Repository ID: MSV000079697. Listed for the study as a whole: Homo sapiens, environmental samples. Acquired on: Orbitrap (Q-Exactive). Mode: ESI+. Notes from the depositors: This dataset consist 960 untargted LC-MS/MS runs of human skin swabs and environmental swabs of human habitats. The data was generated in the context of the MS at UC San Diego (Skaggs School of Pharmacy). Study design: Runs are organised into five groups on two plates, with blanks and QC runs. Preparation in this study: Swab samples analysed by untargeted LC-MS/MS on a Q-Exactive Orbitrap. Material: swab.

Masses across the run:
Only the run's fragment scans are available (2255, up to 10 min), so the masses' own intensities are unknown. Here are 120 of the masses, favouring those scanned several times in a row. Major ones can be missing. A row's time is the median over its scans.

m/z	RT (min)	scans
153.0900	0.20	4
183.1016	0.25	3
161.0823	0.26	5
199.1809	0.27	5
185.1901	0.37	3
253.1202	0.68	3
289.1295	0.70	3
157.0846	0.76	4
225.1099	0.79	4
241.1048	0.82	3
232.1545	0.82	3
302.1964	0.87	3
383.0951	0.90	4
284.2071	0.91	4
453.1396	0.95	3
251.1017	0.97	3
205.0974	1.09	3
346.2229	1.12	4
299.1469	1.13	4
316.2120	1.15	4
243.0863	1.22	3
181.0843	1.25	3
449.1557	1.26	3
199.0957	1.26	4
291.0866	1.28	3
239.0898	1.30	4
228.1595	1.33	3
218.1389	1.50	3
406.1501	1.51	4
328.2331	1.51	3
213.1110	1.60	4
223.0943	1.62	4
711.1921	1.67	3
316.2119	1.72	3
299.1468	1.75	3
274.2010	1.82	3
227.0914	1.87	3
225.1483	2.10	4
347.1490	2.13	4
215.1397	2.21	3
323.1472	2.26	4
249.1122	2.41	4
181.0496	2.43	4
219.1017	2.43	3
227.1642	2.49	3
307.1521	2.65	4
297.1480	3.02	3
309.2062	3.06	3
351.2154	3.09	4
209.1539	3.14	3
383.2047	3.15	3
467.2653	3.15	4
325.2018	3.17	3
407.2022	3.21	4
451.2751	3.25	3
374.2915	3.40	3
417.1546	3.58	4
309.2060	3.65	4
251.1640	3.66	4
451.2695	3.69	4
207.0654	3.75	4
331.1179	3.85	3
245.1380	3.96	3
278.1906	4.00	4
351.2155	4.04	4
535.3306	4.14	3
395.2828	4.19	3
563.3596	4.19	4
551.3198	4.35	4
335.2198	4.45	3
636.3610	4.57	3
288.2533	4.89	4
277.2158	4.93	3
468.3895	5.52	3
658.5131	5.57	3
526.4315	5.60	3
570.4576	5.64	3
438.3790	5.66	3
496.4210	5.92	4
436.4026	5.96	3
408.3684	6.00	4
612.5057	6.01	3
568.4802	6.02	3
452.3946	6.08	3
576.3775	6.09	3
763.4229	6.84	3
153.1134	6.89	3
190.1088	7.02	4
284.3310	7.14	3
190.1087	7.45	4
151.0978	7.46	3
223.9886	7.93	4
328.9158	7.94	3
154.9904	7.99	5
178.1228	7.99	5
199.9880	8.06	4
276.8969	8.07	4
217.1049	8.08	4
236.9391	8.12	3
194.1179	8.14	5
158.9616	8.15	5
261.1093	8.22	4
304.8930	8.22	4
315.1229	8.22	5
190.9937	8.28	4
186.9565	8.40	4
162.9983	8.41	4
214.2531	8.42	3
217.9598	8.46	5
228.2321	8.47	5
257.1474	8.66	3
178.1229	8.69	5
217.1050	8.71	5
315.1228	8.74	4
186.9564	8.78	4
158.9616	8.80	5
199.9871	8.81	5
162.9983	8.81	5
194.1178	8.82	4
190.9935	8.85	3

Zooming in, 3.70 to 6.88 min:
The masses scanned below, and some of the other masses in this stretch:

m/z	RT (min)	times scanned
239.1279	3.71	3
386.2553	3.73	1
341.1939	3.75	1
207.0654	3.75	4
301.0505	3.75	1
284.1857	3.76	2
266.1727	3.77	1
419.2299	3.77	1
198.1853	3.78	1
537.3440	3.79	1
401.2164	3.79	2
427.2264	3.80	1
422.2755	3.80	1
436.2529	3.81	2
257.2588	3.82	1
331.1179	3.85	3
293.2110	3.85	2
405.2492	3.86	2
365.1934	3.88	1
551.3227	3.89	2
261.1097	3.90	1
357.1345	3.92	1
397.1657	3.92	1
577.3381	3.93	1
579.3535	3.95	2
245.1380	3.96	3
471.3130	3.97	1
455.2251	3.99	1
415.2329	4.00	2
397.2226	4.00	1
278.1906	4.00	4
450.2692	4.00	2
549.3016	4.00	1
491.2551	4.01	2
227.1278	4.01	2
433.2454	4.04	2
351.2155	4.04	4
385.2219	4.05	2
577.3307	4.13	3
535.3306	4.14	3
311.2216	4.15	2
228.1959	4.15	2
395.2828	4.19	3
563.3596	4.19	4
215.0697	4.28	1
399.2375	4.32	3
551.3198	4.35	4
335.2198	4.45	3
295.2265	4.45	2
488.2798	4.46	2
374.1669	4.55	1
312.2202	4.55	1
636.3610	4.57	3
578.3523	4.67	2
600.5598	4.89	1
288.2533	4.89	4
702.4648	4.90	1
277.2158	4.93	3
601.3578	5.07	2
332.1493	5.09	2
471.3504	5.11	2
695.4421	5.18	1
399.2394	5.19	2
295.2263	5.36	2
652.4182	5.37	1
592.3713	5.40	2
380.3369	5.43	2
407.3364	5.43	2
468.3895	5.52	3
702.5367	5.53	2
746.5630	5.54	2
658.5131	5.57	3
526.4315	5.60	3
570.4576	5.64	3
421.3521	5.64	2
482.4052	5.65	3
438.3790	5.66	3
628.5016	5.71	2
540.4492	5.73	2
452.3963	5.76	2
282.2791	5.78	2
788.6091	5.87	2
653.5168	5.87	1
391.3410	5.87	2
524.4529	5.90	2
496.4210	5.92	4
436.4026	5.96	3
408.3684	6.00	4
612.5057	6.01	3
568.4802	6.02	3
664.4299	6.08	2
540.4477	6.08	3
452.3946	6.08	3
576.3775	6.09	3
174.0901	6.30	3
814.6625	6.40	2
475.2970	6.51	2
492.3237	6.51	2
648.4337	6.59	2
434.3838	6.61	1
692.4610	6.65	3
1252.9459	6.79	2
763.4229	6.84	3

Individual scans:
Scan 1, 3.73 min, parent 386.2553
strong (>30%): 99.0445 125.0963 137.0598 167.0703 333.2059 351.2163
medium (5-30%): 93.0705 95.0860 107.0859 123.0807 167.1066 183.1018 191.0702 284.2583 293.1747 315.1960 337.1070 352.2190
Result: Tentative composition C20H36NO6+. A better scan would help confirm this.
Peaks: m/z 93.0705 C7H9+; m/z 95.0860 C7H11+; m/z 99.0445 C5H7O2+; m/z 107.0859 C8H11+; m/z 137.0598 C8H9O2+; m/z 167.0703 C9H11O3+; m/z 167.1066 C10H15O2+; m/z 183.1018 C10H15O3+; m/z 191.0702 C11H11O3+; m/z 284.2583 C17H34NO2+; m/z 293.1747 C17H25O4+; m/z 315.1960 C20H27O3+; m/z 333.2059 C20H29O4+ (loss of 2 H2O + NH3); m/z 351.2163 C20H31O5+ (loss of H2O + NH3)

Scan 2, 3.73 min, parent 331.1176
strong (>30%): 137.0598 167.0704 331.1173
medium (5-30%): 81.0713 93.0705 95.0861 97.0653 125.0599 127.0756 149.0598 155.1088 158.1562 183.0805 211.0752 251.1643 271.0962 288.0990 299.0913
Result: C18H19O6+; most likely C18H18O6 as [M+H]+. No structure assigned.
Peaks: m/z 93.0705 C7H9+; m/z 95.0861 C7H11+; m/z 97.0653 C6H9O+; m/z 125.0599 C7H9O2+; m/z 127.0756 C7H11O2+; m/z 137.0598 C8H9O2+; m/z 149.0598 C9H9O2+; m/z 167.0704 C9H11O3+; m/z 183.0805 C13H11O+; m/z 211.0752 C14H11O2+; m/z 271.0962 C16H15O4+ (loss of C2H4O2); m/z 288.0990 C16H16O5+•; m/z 299.0913 C17H15O5+ (loss of CH4O); m/z 331.1173 precursor

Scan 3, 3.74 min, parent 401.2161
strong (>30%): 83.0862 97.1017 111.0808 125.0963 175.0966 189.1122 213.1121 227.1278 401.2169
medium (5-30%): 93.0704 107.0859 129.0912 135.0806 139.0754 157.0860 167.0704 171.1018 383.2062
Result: Tentative composition C20H33O8+.
Peaks: m/z 83.0862 C6H11+; m/z 93.0704 C7H9+; m/z 97.1017 C7H13+; m/z 107.0859 C8H11+; m/z 111.0808 C7H11O+; m/z 129.0912 C7H13O2+; m/z 135.0806 C9H11O+; m/z 139.0754 C8H11O2+; m/z 157.0860 C8H13O3+; m/z 167.0704 C9H11O3+; m/z 171.1018 C9H15O3+; m/z 175.0966 C8H15O4+; m/z 189.1122 C9H17O4+; m/z 213.1121 C11H17O4+; m/z 227.1278 C12H19O4+; m/z 383.2062 C20H31O7+ (loss of H2O); m/z 401.2169 precursor

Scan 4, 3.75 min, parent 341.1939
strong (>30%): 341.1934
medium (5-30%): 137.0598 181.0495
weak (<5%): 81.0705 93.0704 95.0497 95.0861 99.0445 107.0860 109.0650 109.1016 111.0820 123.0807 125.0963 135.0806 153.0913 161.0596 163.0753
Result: C16H30NaO6+; most likely C16H30O6 as [M+Na]+. No structure assigned. Likely class: Fatty Acyls. Another ion of the same compound would help confirm this.
Peaks: m/z 81.0705 C6H9+; m/z 93.0704 C7H9+; m/z 95.0497 C6H7O+; m/z 95.0861 C7H11+; m/z 99.0445 C5H7O2+; m/z 107.0860 C8H11+; m/z 109.0650 C7H9O+; m/z 109.1016 C8H13+; m/z 135.0806 C9H11O+; m/z 137.0598 C8H9O2+; m/z 153.0913 C9H13O2+; m/z 161.0596 C10H9O2+; m/z 163.0753 C10H11O2+; m/z 341.1934 precursor

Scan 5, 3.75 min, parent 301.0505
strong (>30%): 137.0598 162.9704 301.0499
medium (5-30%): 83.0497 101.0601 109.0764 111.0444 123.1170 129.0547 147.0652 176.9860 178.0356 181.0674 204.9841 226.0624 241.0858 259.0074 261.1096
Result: By mass alone: 129.0547 C6H9O3+, 111.0444 C6H7O2+, 109.0764 C6H9N2+, 101.0601 C5H9O2+, 83.0497 C5H7O+.

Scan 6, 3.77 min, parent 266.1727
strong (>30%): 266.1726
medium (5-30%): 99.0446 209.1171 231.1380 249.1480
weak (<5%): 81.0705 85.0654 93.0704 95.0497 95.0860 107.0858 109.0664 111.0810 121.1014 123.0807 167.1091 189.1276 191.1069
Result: The ion is C13H25NNaO3+. Another ion of the same compound would help confirm this.
Peaks: m/z 81.0705 C6H9+; m/z 85.0654 C5H9O+; m/z 93.0704 C7H9+; m/z 95.0497 C6H7O+; m/z 95.0860 C7H11+; m/z 99.0446 C5H7O2+; m/z 107.0858 C8H11+; m/z 111.0810 C7H11O+; m/z 121.1014 C9H13+; m/z 189.1276 C13H17O+; m/z 266.1726 precursor

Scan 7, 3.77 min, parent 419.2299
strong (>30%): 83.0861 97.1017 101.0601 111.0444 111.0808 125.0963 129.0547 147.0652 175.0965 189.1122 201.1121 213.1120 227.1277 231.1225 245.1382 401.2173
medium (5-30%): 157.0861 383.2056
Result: Tentative composition C20H35O9+.
Peaks: m/z 83.0861 C6H11+; m/z 97.1017 C7H13+; m/z 101.0601 C5H9O2+; m/z 111.0444 C6H7O2+; m/z 111.0808 C7H11O+; m/z 129.0547 C6H9O3+; m/z 147.0652 C6H11O4+; m/z 157.0861 C8H13O3+; m/z 175.0965 C8H15O4+; m/z 189.1122 C9H17O4+; m/z 201.1121 C10H17O4+; m/z 213.1120 C11H17O4+; m/z 227.1277 C12H19O4+; m/z 231.1225 C11H19O5+; m/z 245.1382 C12H21O5+; m/z 383.2056 C20H31O7+ (loss of 2 H2O); m/z 401.2173 C20H33O8+ (loss of H2O)

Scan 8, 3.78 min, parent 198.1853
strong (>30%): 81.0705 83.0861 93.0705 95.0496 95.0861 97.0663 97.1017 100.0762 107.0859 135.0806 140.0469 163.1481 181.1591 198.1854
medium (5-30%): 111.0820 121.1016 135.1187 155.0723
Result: The ion is C12H24NO+.

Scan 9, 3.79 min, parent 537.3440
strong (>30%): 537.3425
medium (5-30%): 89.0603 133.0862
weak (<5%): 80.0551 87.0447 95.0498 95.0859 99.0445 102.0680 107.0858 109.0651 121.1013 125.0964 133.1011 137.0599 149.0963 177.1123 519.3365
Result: Ranked ion formulas (unconfirmed): C30H49O8+, score 0.58. If C30H49O8+: assigned ions: 149.0963 C10H13O+, 137.0599 C8H9O2+, 133.1011 C10H13+, 121.1013 C9H13+, 109.0651 C7H9O+, 107.0858 C8H11+, 99.0445 C5H7O2+, 95.0859 C7H11+, 95.0498 C6H7O+, 87.0447 C4H7O2+.

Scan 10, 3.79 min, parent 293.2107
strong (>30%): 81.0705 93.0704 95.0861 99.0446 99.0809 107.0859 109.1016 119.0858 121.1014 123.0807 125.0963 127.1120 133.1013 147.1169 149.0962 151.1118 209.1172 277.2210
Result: C18H29O3+; most likely C18H28O3 as [M+H]+. No structure assigned. Likely class: Fatty Acyls.
Peaks: m/z 81.0705 C6H9+; m/z 93.0704 C7H9+; m/z 95.0861 C7H11+; m/z 99.0446 C5H7O2+; m/z 99.0809 C6H11O+; m/z 107.0859 C8H11+; m/z 109.1016 C8H13+; m/z 119.0858 C9H11+; m/z 121.1014 C9H13+; m/z 127.1120 C8H15O+; m/z 133.1013 C10H13+; m/z 147.1169 C11H15+; m/z 149.0962 C10H13O+; m/z 151.1118 C10H15O+; m/z 209.1172 C12H17O3+ (loss of C6H12)

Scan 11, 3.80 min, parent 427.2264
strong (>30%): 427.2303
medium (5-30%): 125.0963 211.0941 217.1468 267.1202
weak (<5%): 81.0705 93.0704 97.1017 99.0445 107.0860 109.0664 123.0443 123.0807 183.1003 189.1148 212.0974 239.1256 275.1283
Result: By mass alone: 123.0443 C7H7O2+, 107.0860 C8H11+, 99.0445 C5H7O2+, 97.1017 C7H13+, 93.0704 C7H9+, 81.0705 C6H9+.

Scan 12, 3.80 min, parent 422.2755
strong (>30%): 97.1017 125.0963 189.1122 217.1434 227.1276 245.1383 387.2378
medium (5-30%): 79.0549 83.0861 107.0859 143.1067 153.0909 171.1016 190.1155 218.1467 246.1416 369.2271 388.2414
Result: Tentative composition C20H40NO8+.
Peaks: m/z 79.0549 C6H7+; m/z 83.0861 C6H11+; m/z 97.1017 C7H13+; m/z 107.0859 C8H11+; m/z 143.1067 C8H15O2+; m/z 153.0909 C9H13O2+; m/z 171.1016 C9H15O3+; m/z 189.1122 C9H17O4+; m/z 217.1434 C11H21O4+; m/z 227.1276 C12H19O4+; m/z 245.1383 C12H21O5+; m/z 369.2271 C20H33O6+ (loss of 2 H2O + NH3); m/z 387.2378 C20H35O7+ (loss of H2O + NH3)

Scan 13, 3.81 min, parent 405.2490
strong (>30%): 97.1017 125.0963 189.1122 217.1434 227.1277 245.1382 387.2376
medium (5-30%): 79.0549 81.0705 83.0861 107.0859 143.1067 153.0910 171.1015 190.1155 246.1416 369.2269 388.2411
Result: Tentative composition C20H37O8+.
Peaks: m/z 79.0549 C6H7+; m/z 81.0705 C6H9+; m/z 83.0861 C6H11+; m/z 97.1017 C7H13+; m/z 107.0859 C8H11+; m/z 143.1067 C8H15O2+; m/z 153.0910 C9H13O2+; m/z 171.1015 C9H15O3+; m/z 189.1122 C9H17O4+; m/z 217.1434 C11H21O4+; m/z 227.1277 C12H19O4+; m/z 245.1382 C12H21O5+; m/z 369.2269 C20H33O6+ (loss of 2 H2O); m/z 387.2376 C20H35O7+ (loss of H2O)

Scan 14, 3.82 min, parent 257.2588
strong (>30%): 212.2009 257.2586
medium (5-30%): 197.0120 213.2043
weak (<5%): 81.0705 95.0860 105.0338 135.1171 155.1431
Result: Likely N-[3-(dimethylamino)propyl]decanamide, CCCCCCCCCC(=O)NCCCN(C)C (C15H32N2O, [M+H]+). Likely class: Fatty Acyls.
Peaks: m/z 212.2009 C13H26NO+ (loss of C2H7N); m/z 257.2586 precursor
Possible structures for C15H32N2O [M+H]+ (probability): N-[3-(dimethylamino)propyl]decanamide, CCCCCCCCCC(=O)NCCCN(C)C: 77%; other: 23%

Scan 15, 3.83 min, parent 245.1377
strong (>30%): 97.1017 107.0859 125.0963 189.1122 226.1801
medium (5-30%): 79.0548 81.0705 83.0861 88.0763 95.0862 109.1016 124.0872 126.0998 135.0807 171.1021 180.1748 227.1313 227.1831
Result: Losses from the precursor: C6H10O5 to 83.0861. By mass alone: 171.1021 C9H15O3+, 124.0872 C6H10N3+, 109.1016 C8H13+, 107.0859 C8H11+, 97.1017 C7H13+, 95.0862 C7H11+, 88.0763 C4H10NO+, 83.0861 C6H11+, 81.0705 C6H9+, 79.0548 C6H7+.

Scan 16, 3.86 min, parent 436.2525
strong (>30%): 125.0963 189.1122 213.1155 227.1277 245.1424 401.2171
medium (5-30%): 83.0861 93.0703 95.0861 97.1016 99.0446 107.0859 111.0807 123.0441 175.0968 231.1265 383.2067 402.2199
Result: Tentative composition C20H38NO9+.
Peaks: m/z 83.0861 C6H11+; m/z 93.0703 C7H9+; m/z 95.0861 C7H11+; m/z 97.1016 C7H13+; m/z 99.0446 C5H7O2+; m/z 107.0859 C8H11+; m/z 111.0807 C7H11O+; m/z 123.0441 C7H7O2+; m/z 175.0968 C8H15O4+; m/z 189.1122 C9H17O4+; m/z 213.1155 C14H15NO+•; m/z 227.1277 C12H19O4+; m/z 231.1265 C14H17NO2+•; m/z 383.2067 C20H31O7+ (loss of 2 H2O + NH3); m/z 401.2171 C20H33O8+ (loss of H2O + NH3)

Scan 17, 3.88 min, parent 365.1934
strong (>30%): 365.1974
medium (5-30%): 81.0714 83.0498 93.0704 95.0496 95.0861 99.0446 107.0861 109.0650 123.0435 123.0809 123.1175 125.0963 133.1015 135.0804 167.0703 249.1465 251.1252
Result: Tentative composition C20H29O6+.
Peaks: m/z 83.0498 C5H7O+; m/z 93.0704 C7H9+; m/z 95.0496 C6H7O+; m/z 95.0861 C7H11+; m/z 99.0446 C5H7O2+; m/z 107.0861 C8H11+; m/z 109.0650 C7H9O+; m/z 123.0435 C7H7O2+; m/z 123.1175 C9H15+; m/z 133.1015 C10H13+; m/z 135.0804 C9H11O+; m/z 167.0703 C9H11O3+; m/z 365.1974 precursor

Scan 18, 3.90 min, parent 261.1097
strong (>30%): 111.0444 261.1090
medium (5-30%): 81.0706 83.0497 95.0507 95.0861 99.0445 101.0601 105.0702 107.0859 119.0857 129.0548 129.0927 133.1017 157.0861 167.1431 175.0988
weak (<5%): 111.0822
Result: Tentative composition C13H18NaO4+.
Peaks: m/z 81.0706 C6H9+; m/z 83.0497 C5H7O+; m/z 95.0861 C7H11+; m/z 99.0445 C5H7O2+; m/z 101.0601 C5H9O2+; m/z 105.0702 C8H9+; m/z 107.0859 C8H11+; m/z 111.0444 C6H7O2+; m/z 119.0857 C9H11+; m/z 129.0548 C6H9O3+; m/z 133.1017 C10H13+; m/z 157.0861 C8H13O3+; m/z 261.1090 precursor

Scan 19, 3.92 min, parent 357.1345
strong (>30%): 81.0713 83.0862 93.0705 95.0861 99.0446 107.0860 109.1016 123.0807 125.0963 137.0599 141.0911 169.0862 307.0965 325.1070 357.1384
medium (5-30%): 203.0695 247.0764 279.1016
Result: C20H21O6+; most likely C20H20O6 as [M+H]+. No structure assigned.
Peaks: m/z 83.0862 C6H11+; m/z 93.0705 C7H9+; m/z 95.0861 C7H11+; m/z 99.0446 C5H7O2+; m/z 107.0860 C8H11+; m/z 109.1016 C8H13+; m/z 137.0599 C8H9O2+; m/z 141.0911 C8H13O2+; m/z 169.0862 C9H13O3+; m/z 247.0764 C17H11O2+; m/z 279.1016 C18H15O3+ (loss of C2H6O3); m/z 307.0965 C19H15O4+; m/z 325.1070 C19H17O5+ (loss of CH4O)
Possible structures for C20H20O6 [M+H]+ (probability): Pluviatilol, COc1cc(C2OCC3C(c4ccc5c(c4)OCO5)OCC23)ccc1O: 21%; Conidendrin, COc1cc(C2c3cc(O)c(OC)cc3CC3C(=O)OCC32)ccc1O: 18%; Balanophonin, COc1cc(C2Oc3c(OC)cc(C=CC=O)cc3C2CO)ccc1O: 9%; Pluviatolide, COc1cc(CC2C(=O)OCC2Cc2ccc3c(c2)OCO3)ccc1O: 5%; Cubebin, OC1OCC(Cc2ccc3c(c2)OCO3)C1Cc1ccc2c(c1)OCO2: 4%; other: 43%

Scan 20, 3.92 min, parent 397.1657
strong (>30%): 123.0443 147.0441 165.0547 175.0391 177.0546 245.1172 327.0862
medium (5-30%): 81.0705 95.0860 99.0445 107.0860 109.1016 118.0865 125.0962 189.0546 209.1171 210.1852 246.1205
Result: By mass alone: 123.0443 C7H7O2+, 118.0865 C5H12NO2+, 109.1016 C8H13+, 107.0860 C8H11+, 99.0445 C5H7O2+, 95.0860 C7H11+, 81.0705 C6H9+.

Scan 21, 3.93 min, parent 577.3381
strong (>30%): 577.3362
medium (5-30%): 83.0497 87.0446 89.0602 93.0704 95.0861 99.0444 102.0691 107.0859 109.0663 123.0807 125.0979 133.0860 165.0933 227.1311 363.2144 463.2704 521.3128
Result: By mass alone: 133.0860 C6H13O3+, 107.0859 C8H11+, 99.0444 C5H7O2+, 95.0861 C7H11+, 93.0704 C7H9+, 89.0602 C4H9O2+, 87.0446 C4H7O2+, 83.0497 C5H7O+. Often a marker: 133.0860 (polyethylene glycol unit), 89.0602 (polyethylene glycol unit); isomers are possible.

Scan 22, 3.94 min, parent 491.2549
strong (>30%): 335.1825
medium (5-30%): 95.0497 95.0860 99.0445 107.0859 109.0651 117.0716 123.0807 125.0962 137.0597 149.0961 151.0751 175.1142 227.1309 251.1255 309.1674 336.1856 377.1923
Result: By mass alone: 149.0961 C10H13O+, 109.0651 C7H9O+, 107.0859 C8H11+, 99.0445 C5H7O2+, 95.0860 C7H11+, 95.0497 C6H7O+.

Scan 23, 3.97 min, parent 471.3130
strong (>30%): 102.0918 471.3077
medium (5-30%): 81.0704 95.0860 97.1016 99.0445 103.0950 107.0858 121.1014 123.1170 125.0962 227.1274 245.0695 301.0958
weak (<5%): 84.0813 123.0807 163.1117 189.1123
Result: By mass alone: 123.1170 C9H15+, 121.1014 C9H13+, 107.0858 C8H11+, 102.0918 C5H12NO+, 99.0445 C5H7O2+, 97.1016 C7H13+, 95.0860 C7H11+, 81.0704 C6H9+.

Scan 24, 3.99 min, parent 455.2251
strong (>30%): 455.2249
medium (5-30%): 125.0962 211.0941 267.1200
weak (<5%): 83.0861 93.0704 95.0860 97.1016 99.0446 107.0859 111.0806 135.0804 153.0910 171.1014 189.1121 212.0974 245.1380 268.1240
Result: Tentative composition C21H36NaO9+.
Peaks: m/z 83.0861 C6H11+; m/z 93.0704 C7H9+; m/z 97.1016 C7H13+; m/z 107.0859 C8H11+; m/z 135.0804 C9H11O+; m/z 153.0910 C9H13O2+; m/z 171.1014 C9H15O3+; m/z 189.1121 C9H17O4+; m/z 211.0941 C9H16NaO4+; m/z 245.1380 C12H21O5+; m/z 267.1200 C12H20NaO5+; m/z 455.2249 precursor

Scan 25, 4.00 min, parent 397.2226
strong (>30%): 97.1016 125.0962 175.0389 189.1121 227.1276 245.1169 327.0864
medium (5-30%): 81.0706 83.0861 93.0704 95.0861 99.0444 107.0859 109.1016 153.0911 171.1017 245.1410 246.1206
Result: By mass alone: 171.1017 C9H15O3+, 109.1016 C8H13+, 107.0859 C8H11+, 99.0444 C5H7O2+, 97.1016 C7H13+, 95.0861 C7H11+, 93.0704 C7H9+, 83.0861 C6H11+, 81.0706 C6H9+.

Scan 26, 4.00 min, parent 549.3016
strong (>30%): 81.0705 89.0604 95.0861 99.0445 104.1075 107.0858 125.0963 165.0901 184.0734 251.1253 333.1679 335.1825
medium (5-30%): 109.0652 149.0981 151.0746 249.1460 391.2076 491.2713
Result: By mass alone: 109.0652 C7H9O+, 107.0858 C8H11+, 104.1075 C5H14NO+, 99.0445 C5H7O2+, 95.0861 C7H11+, 89.0604 C4H9O2+, 81.0705 C6H9+. Often a marker: 104.1075 (choline), 89.0604 (polyethylene glycol unit); isomers are possible.

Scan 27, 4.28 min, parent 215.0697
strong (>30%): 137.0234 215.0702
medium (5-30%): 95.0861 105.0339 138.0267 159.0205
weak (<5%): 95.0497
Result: Likely 2,4-Dihydroxybenzophenone, O=C(c1ccccc1)c1ccc(O)cc1O (C13H10O3, [M+H]+). Likely class: Benzene and substituted derivatives.
Peaks: m/z 95.0497 C6H7O+; m/z 105.0339 C7H5O+ benzoyl; m/z 137.0234 C7H5O3+ (piece *C(=O)c1ccc(O)cc1O); m/z 215.0702 precursor
Possible structures for C13H10O3 [M+H]+ (probability): 2,4-Dihydroxybenzophenone, O=C(c1ccccc1)c1ccc(O)cc1O: 72%; other: 28%

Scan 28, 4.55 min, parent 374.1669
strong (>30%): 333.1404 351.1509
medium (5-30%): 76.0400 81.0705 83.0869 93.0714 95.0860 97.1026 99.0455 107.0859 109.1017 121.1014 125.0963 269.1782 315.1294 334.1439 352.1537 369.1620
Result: By mass alone: 121.1014 C9H13+, 109.1017 C8H13+, 107.0859 C8H11+, 95.0860 C7H11+, 81.0705 C6H9+, 76.0400 C2H6NO2+.

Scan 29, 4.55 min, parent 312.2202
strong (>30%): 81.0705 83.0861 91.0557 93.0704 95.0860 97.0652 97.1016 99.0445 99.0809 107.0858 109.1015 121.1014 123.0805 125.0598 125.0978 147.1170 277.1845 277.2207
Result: Losses from the precursor: H2O + NH3 to 277.1845. By mass alone: 147.1170 C11H15+, 121.1014 C9H13+, 109.1015 C8H13+, 107.0858 C8H11+, 99.0809 C6H11O+, 99.0445 C5H7O2+, 97.1016 C7H13+, 97.0652 C6H9O+, 95.0860 C7H11+, 93.0704 C7H9+, 83.0861 C6H11+, 81.0705 C6H9+.

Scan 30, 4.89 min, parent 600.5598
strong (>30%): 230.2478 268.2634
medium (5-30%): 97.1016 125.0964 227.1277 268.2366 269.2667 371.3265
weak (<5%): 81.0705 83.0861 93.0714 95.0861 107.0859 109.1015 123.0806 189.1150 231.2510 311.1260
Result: By mass alone: 97.1016 C7H13+.

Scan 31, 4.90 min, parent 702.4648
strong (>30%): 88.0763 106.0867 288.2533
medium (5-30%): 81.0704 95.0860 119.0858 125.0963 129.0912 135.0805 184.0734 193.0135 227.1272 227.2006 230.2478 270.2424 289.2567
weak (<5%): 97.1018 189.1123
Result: Ranked ion formulas (unconfirmed): C33H68NO14+, score 0.22. By mass alone: 135.0805 C9H11O+, 129.0912 C7H13O2+, 119.0858 C9H11+, 106.0867 C4H12NO2+, 95.0860 C7H11+, 88.0763 C4H10NO+, 81.0704 C6H9+.

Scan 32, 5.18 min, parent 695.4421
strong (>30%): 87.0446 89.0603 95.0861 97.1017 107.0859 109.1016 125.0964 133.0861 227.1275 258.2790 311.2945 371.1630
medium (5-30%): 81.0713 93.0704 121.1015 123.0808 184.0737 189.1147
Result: By mass alone: 133.0861 C6H13O3+, 121.1015 C9H13+, 109.1016 C8H13+, 107.0859 C8H11+, 97.1017 C7H13+, 95.0861 C7H11+, 93.0704 C7H9+, 89.0603 C4H9O2+, 87.0446 C4H7O2+. Often a marker: 133.0861 (polyethylene glycol unit), 89.0603 (polyethylene glycol unit); isomers are possible.

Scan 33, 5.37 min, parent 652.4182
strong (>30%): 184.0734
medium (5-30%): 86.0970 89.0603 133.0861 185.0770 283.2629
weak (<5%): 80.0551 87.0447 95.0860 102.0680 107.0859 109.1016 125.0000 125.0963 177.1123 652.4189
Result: Tentative composition C32H63NO10P+. Likely class: Glycerophospholipids.
Peaks: m/z 86.0970 C5H12N+; m/z 89.0603 C4H9O2+; m/z 125.0000 C2H6O4P+; m/z 133.0861 C6H13O3+; m/z 184.0734 C5H15NO4P+; m/z 283.2629 C18H35O2+; m/z 652.4189 precursor

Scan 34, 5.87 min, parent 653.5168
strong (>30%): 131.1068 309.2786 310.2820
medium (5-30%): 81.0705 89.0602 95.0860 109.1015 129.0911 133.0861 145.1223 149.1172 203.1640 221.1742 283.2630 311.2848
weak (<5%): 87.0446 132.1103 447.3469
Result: By mass alone: 149.1172 C7H17O3+, 133.0861 C6H13O3+, 131.1068 C7H15O2+, 129.0911 C7H13O2+, 109.1015 C8H13+, 95.0860 C7H11+, 89.0602 C4H9O2+, 81.0705 C6H9+. Often a marker: 89.0602 (polyethylene glycol unit); isomers are possible.

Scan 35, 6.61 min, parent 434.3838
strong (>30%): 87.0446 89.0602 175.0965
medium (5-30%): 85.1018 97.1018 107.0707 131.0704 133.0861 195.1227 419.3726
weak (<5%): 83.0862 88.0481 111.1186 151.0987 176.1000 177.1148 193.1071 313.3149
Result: C24H52NO5+; most likely C24H48O5 as [M+NH4]+. No structure assigned.
Peaks: m/z 85.1018 C6H13+; m/z 87.0446 C4H7O2+; m/z 97.1018 C7H13+; m/z 107.0707 C4H11O3+; m/z 131.0704 C6H11O3+; m/z 175.0965 C8H15O4+; m/z 195.1227 C8H19O5+
Possible structures for C24H48O5 [M+NH4]+ (probability): 2-[2-(2-hexadecoxyethoxy)ethoxy]ethyl acetate, CCCCCCCCCCCCCCCCOCCOCCOCCOC(C)=O: 41%; other: 59%

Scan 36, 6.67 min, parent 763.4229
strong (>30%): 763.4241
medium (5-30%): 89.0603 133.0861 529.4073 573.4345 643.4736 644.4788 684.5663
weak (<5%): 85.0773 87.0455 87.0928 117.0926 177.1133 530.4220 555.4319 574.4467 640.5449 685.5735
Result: By mass alone: 133.0861 C6H13O3+, 89.0603 C4H9O2+. Often a marker: 133.0861 (polyethylene glycol unit), 89.0603 (polyethylene glycol unit); isomers are possible.

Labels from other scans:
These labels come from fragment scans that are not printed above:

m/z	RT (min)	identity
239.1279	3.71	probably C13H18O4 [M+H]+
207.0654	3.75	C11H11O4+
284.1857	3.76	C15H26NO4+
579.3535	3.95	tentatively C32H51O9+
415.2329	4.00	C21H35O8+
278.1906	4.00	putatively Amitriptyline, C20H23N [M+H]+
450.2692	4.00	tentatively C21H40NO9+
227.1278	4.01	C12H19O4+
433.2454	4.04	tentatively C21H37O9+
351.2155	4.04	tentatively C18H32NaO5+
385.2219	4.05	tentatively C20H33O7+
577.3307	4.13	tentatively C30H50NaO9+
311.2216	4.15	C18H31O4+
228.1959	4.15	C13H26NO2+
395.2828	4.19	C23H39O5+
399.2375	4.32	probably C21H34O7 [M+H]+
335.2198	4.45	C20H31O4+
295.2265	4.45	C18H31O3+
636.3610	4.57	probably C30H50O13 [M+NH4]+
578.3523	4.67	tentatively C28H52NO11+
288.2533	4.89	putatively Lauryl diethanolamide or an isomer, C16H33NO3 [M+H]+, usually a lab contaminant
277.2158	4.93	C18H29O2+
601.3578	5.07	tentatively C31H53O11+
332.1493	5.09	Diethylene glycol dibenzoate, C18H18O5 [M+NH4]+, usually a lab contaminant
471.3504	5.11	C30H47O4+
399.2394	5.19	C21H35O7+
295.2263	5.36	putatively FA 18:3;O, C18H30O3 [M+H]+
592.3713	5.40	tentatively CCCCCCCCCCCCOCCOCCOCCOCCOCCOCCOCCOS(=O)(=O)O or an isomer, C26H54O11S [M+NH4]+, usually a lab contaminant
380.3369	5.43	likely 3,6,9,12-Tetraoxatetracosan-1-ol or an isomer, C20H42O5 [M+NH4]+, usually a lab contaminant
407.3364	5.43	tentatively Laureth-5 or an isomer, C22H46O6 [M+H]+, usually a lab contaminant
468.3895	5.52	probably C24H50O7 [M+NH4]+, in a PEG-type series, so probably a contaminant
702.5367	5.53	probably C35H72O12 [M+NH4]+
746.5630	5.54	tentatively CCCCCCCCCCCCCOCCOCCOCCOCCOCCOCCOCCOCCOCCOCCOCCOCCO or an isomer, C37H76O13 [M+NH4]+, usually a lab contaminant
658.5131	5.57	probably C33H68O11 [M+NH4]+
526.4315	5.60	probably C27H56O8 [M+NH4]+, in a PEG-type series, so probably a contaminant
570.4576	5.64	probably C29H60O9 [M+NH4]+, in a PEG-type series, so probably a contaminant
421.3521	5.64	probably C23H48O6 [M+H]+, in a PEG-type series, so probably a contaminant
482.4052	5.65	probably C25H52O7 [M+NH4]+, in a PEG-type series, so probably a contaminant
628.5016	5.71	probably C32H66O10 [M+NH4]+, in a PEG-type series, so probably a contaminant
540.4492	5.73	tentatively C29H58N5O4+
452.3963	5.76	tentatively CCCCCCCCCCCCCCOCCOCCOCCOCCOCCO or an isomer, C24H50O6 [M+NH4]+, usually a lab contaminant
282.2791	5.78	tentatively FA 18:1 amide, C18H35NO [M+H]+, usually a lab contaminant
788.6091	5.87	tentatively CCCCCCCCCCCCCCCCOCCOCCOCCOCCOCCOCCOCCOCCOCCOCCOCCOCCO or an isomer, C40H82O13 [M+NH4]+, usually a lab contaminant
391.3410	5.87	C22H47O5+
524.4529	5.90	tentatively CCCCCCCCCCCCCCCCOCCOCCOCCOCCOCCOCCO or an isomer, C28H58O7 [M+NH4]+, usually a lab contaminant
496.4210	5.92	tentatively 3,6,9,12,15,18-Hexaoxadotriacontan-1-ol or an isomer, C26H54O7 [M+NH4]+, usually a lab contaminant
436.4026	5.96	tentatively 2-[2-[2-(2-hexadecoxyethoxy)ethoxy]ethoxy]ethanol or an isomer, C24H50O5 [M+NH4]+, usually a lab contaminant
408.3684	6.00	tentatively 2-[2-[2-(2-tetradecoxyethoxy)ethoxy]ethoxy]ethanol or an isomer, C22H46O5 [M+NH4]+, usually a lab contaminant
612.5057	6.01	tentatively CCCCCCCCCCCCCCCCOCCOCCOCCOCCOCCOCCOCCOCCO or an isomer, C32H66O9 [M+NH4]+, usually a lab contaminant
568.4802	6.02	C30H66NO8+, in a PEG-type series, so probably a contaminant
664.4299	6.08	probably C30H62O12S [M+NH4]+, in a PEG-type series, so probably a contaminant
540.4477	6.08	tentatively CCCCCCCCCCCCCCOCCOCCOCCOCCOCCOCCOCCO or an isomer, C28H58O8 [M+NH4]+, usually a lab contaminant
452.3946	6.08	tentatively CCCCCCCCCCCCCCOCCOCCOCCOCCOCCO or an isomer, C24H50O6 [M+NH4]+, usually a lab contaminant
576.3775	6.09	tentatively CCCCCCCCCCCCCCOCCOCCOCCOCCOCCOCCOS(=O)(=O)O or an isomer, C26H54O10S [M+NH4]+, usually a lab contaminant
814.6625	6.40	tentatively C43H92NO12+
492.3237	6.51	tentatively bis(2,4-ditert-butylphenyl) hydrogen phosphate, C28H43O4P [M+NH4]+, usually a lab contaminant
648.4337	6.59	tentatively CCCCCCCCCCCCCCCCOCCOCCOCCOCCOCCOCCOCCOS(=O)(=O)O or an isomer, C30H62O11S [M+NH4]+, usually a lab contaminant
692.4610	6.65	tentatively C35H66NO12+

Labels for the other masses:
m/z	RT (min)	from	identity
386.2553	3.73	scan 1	tentatively C20H36NO6+
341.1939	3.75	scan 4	probably C16H30O6 [M+Na]+
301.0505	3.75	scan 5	unlabelled
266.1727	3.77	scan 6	probably C13H25NNaO3+
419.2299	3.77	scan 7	tentatively C20H35O9+
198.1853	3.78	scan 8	probably C12H24NO+
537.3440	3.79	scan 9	unlabelled
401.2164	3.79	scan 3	tentatively C20H33O8+
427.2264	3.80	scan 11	unlabelled
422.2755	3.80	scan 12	tentatively C20H40NO8+
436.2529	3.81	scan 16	tentatively C20H38NO9+
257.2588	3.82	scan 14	likely N-[3-(dimethylamino)propyl]decanamide, C15H32N2O [M+H]+, usually a lab contaminant
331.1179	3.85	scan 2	probably C18H18O6 [M+H]+
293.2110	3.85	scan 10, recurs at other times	probably C18H28O3 [M+H]+ (perhaps background, or a peak's tail)
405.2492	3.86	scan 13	tentatively C20H37O8+
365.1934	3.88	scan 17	tentatively C20H29O6+
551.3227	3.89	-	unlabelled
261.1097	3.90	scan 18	tentatively C13H18NaO4+
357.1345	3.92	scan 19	probably C20H20O6 [M+H]+
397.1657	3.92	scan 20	unlabelled
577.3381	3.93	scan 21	unlabelled
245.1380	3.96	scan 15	unlabelled
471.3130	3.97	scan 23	unlabelled
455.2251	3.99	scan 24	tentatively C21H36NaO9+
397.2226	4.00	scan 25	unlabelled
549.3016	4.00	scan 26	unlabelled
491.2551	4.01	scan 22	unlabelled
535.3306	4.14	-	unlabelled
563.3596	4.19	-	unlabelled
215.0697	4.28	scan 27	likely 2,4-Dihydroxybenzophenone, C13H10O3 [M+H]+, usually a lab contaminant
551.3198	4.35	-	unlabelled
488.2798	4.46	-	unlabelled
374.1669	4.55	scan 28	unlabelled
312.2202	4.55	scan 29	unlabelled
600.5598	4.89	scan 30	unlabelled
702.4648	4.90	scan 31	unlabelled
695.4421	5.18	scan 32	unlabelled
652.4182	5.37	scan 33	tentatively C32H63NO10P+
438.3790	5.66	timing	probably [M+NH4]+ of the molecule that gives 421.3521 (C23H48O6), in a PEG-type series, so probably a contaminant
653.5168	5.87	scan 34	unlabelled
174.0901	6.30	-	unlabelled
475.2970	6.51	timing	probably [M+H]+ of the molecule that gives 492.3237 (C28H43O4P), usually a lab contaminant
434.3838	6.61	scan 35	probably C24H48O5 [M+NH4]+
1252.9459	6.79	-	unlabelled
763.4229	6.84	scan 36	unlabelled

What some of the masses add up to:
- At 5.64 min, 2 masses probably come from one molecule, C23H48O6, in a PEG-type series, so probably a contaminant: 421.3521 [M+H]+ and 438.3790 [M+NH4]+.
- At 6.51 min, 2 masses probably come from one molecule, tentatively bis(2,4-ditert-butylphenyl) hydrogen phosphate (C28H43O4P), usually a lab contaminant: 492.3237 [M+NH4]+ and 475.2970 [M+H]+.